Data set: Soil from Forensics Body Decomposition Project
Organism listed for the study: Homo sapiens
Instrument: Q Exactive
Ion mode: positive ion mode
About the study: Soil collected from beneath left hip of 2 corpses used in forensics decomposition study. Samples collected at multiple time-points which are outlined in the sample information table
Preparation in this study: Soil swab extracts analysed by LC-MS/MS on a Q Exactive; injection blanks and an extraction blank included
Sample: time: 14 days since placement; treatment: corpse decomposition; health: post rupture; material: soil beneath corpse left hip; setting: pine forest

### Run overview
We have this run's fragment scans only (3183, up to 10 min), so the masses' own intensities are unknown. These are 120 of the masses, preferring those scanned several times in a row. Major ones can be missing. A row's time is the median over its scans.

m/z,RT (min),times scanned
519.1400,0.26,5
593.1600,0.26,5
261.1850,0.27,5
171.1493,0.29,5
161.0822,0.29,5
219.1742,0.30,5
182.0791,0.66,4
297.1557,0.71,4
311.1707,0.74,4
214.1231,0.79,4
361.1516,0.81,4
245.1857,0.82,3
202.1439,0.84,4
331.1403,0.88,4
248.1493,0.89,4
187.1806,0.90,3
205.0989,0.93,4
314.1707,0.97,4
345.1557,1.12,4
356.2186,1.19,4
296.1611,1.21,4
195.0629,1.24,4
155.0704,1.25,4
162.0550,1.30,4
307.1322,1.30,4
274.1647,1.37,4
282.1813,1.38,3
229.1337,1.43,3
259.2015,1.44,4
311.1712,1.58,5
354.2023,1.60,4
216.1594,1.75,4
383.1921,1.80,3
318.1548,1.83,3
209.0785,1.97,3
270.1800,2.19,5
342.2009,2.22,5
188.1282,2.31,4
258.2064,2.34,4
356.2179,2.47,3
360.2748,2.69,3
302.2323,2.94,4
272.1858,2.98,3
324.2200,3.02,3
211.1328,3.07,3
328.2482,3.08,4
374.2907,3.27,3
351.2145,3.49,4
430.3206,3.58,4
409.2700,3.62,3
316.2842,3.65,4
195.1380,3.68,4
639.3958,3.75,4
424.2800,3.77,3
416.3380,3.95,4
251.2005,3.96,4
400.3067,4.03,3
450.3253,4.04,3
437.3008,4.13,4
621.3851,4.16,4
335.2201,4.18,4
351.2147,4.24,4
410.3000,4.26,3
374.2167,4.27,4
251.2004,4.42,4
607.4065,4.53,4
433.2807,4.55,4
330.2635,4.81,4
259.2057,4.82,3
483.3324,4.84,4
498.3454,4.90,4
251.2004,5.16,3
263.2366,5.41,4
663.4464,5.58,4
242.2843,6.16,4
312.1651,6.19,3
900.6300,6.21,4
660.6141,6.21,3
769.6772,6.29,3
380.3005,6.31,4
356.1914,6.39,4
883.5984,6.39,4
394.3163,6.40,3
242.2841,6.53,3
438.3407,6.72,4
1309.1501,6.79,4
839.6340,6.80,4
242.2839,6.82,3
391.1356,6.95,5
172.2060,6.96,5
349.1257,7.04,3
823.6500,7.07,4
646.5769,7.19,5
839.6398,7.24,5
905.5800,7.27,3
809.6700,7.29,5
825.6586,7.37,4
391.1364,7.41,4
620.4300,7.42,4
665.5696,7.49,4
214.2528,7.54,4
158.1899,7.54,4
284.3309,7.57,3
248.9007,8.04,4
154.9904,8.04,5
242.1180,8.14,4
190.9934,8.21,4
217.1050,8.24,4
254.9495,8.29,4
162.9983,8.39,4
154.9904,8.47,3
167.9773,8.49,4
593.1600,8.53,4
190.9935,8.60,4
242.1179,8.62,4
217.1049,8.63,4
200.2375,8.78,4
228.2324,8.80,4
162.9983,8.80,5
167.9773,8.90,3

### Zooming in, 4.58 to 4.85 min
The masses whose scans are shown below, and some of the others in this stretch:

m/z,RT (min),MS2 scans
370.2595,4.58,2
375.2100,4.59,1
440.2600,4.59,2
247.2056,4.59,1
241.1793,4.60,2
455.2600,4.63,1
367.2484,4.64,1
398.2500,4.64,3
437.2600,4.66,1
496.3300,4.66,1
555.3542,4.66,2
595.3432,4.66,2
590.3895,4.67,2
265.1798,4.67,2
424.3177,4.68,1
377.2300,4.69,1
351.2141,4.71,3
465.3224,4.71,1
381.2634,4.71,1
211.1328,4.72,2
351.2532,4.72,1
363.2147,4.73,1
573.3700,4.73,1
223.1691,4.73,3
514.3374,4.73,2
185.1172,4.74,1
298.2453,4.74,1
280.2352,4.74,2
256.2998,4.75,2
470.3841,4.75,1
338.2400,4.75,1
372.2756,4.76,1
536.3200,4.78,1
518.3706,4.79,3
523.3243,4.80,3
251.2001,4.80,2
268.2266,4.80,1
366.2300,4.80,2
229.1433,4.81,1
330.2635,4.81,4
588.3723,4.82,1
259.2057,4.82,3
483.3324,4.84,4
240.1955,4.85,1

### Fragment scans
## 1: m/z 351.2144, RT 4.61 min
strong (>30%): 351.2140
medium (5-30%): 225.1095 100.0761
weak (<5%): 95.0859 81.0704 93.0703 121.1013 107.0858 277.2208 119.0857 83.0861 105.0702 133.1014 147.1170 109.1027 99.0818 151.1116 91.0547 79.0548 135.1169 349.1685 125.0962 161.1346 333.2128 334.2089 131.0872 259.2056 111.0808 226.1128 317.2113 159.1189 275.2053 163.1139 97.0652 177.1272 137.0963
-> Best ion formula, uncertain: C18H32NaO5+. Another ion of the same compound would help confirm this. (p = 0.85)

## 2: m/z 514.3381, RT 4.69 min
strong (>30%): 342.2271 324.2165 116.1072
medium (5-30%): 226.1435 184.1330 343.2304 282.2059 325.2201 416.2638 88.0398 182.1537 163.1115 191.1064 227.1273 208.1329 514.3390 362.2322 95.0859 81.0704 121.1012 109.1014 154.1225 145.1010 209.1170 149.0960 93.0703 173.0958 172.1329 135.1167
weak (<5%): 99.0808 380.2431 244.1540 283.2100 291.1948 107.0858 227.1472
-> By mass alone: 116.1072 C6H14NO+, 109.1014 C8H13+, 95.0859 C7H11+, 88.0398 C3H6NO2+, 81.0704 C6H9+. Ranked ion formulas (unconfirmed): C27H48NO8+, score 0.50.

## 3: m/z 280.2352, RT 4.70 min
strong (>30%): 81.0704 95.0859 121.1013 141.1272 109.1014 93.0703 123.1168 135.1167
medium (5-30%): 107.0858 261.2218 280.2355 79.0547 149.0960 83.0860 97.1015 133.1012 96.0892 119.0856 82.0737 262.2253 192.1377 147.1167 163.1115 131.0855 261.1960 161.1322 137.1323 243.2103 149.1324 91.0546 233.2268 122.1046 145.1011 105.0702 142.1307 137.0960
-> Losses from the precursor: H2O to 262.2253. Ion formula C18H31O2+; adduct and structure open. The selected precursor is its M+1 isotope peak. (p = 0.94)

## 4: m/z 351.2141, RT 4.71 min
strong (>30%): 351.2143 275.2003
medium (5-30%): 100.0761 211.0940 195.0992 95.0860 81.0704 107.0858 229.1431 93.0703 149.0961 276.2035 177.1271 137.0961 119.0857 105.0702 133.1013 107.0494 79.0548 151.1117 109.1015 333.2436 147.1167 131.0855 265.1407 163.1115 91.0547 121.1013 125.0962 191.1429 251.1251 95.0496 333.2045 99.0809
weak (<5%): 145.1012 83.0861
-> Losses from the precursor: H2O to 333.2045. Best ion formula, uncertain: C18H32NaO5+. Another ion of the same compound would help confirm this. (p = 0.75)

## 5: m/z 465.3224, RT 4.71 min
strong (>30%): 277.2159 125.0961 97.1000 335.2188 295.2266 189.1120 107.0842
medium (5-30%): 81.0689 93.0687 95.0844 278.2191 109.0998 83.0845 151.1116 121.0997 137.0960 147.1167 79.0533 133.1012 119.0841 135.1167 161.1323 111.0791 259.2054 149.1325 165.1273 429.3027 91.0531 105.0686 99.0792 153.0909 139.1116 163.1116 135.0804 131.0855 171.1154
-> Losses from the precursor: 2 H2O to 429.3027. By mass alone: 161.1323 C12H17+, 149.1325 C11H17+, 147.1167 C11H15+, 137.0960 C9H13O+, 135.1167 C10H15+.

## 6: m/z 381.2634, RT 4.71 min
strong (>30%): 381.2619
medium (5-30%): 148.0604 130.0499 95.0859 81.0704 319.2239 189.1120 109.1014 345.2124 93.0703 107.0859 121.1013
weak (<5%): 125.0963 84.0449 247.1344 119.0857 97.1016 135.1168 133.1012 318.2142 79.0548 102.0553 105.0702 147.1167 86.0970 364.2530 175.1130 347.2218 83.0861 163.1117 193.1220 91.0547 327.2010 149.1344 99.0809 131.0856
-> By mass alone: 130.0499 C5H8NO3+, 109.1014 C8H13+, 95.0859 C7H11+, 93.0703 C7H9+, 81.0704 C6H9+.

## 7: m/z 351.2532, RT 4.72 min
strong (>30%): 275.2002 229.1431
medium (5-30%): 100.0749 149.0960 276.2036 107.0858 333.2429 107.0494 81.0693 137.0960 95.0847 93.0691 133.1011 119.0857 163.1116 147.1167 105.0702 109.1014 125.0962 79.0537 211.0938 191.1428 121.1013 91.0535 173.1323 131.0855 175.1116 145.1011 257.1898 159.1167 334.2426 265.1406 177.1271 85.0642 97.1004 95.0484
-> Losses from the precursor: H2O to 333.2429. C21H35O4+; most likely C21H34O4 as [M+H]+. No structure assigned. (p = 0.84)

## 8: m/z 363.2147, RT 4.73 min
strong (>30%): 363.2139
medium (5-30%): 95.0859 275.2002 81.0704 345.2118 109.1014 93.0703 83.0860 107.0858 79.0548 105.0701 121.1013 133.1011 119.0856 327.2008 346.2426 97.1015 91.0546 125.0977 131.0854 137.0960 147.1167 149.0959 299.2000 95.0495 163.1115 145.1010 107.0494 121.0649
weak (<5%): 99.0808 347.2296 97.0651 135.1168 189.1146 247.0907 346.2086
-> Losses from the precursor: CH2O2 + H2O to 299.2000. Best ion formula, uncertain: C19H32NaO5+. Another ion of the same compound would help confirm this. (p = 0.64)

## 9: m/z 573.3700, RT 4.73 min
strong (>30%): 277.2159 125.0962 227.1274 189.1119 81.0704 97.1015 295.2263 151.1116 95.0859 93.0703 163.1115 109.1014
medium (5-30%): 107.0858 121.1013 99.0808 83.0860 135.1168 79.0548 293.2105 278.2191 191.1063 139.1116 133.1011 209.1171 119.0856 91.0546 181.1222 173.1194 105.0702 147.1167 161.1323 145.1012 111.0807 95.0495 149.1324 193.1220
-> By mass alone: 109.1014 C8H13+, 97.1015 C7H13+, 95.0859 C7H11+, 93.0703 C7H9+, 81.0704 C6H9+. Ranked ion formulas (unconfirmed): C34H54O5P+, score 0.29.

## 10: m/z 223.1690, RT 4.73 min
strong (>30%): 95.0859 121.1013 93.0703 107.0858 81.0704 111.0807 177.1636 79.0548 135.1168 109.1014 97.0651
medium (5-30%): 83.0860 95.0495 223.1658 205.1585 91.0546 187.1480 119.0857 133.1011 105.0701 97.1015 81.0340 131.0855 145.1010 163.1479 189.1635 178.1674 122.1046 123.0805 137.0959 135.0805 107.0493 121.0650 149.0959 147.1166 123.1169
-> Ion formula C14H23O2+; adduct and structure open. (p = 1.00)

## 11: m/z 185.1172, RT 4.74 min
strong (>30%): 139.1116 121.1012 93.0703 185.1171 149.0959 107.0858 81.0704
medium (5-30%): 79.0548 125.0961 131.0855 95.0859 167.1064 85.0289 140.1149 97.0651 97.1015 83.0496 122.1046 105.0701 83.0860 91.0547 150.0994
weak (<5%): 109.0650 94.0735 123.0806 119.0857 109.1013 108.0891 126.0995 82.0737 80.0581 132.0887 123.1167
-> Ion formula C10H17O3+; adduct and structure open. (p = 1.00)

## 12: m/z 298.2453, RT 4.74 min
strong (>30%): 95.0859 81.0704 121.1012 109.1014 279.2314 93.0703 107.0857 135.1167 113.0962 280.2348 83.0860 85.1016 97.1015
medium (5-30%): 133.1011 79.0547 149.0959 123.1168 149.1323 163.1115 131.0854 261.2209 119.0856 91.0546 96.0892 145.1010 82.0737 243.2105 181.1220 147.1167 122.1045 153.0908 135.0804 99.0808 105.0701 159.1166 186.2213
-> Losses from the precursor: H2O to 280.2348. Best ion formula, uncertain: C18H33O3+. The selected precursor is its M+1 isotope peak. (p = 0.52)

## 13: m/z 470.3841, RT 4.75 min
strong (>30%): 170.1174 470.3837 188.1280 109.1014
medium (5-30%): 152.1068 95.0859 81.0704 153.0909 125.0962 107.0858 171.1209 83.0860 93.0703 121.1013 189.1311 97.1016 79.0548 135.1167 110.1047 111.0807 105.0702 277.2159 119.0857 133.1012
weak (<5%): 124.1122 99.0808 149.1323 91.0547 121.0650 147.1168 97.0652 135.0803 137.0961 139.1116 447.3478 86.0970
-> Best ion formula, uncertain: C27H52NO5+. (p = 0.76)

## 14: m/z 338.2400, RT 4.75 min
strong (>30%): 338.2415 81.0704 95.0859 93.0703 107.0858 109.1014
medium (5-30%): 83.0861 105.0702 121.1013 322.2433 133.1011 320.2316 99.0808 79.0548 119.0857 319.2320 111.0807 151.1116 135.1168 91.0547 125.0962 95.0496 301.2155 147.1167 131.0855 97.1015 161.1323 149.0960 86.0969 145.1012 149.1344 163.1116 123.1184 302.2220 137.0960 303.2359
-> By mass alone: 109.1014 C8H13+, 107.0858 C8H11+, 95.0859 C7H11+, 93.0703 C7H9+, 81.0704 C6H9+.

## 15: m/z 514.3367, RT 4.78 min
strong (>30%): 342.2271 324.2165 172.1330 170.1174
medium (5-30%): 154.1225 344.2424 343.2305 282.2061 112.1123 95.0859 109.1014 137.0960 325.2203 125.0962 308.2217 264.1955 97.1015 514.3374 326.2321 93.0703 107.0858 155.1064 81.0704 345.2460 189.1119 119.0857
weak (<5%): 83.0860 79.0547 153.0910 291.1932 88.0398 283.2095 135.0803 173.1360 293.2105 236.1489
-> By mass alone: 137.0960 C9H13O+, 112.1123 C7H14N+, 109.1014 C8H13+, 97.1015 C7H13+, 95.0859 C7H11+. Ranked ion formulas (unconfirmed): C27H48NO8+, score 0.81.

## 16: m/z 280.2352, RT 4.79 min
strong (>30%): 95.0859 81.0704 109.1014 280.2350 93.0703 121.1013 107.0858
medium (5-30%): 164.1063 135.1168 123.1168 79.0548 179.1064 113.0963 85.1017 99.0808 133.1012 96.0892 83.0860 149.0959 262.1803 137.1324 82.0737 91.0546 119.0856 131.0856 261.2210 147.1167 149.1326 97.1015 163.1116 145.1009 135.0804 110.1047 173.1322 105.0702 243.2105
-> Ion formula C18H31O2+; adduct and structure open. The selected precursor is its M+1 isotope peak. (p = 0.98)

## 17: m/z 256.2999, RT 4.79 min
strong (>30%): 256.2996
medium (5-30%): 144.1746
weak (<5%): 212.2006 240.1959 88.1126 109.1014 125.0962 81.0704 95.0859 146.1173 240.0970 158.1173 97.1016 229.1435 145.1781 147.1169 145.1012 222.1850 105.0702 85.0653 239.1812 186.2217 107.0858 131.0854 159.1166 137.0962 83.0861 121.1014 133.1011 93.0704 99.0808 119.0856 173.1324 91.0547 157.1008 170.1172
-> Ion formula C17H38N+; adduct and structure open.

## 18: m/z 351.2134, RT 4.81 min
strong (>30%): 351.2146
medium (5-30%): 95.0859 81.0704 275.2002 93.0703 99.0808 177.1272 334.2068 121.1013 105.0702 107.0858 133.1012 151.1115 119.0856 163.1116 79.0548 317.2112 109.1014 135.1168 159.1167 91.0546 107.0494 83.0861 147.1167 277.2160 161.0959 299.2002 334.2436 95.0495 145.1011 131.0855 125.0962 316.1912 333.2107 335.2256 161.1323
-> Best ion formula, uncertain: C18H32NaO5+. This spectrum alone may not be enough to confirm it. (p = 0.51)

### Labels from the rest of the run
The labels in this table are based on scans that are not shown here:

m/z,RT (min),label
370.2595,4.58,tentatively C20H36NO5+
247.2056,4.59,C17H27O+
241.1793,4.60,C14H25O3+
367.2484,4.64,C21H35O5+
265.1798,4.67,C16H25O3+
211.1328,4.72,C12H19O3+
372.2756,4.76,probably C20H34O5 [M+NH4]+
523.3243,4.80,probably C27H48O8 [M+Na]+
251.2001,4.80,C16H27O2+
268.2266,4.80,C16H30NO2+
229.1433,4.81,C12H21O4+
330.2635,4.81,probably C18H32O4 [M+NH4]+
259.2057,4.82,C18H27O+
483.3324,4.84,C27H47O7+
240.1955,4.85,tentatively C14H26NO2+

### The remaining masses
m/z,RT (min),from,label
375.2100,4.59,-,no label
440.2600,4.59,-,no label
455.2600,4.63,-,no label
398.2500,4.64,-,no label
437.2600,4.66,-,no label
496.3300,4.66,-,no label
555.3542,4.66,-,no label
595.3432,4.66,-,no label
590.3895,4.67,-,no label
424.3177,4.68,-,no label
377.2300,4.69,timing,probably [M+Na]+ of the molecule that gives 372.2756 (C20H34O5)
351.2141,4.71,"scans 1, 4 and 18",tentatively C18H32NaO5+
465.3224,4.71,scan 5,no label
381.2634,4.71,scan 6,no label
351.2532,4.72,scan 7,probably C21H34O4 [M+H]+
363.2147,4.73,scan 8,tentatively C19H32NaO5+
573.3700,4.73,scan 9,no label
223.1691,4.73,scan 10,C14H23O2+
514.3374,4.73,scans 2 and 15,no label
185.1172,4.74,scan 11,C10H17O3+
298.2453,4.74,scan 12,perhaps an isotope peak of C18H33O3+
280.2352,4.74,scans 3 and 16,perhaps an isotope peak of C18H31O2+
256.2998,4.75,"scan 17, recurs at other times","probably C17H38N+ (perhaps background, or a peak's tail)"
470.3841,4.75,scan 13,tentatively C27H52NO5+
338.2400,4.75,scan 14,no label
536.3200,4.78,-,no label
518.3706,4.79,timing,probably [M+NH4]+ of the molecule that gives 523.3243 (C27H48O8)
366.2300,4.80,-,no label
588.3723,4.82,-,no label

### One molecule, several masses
- At 4.76 min, 2 masses probably come from one molecule, C20H34O5: 372.2756 [M+NH4]+ and 377.2300 [M+Na]+.
- At 4.80 min, 2 masses probably come from one molecule, C27H48O8: 523.3243 [M+Na]+ and 518.3706 [M+NH4]+.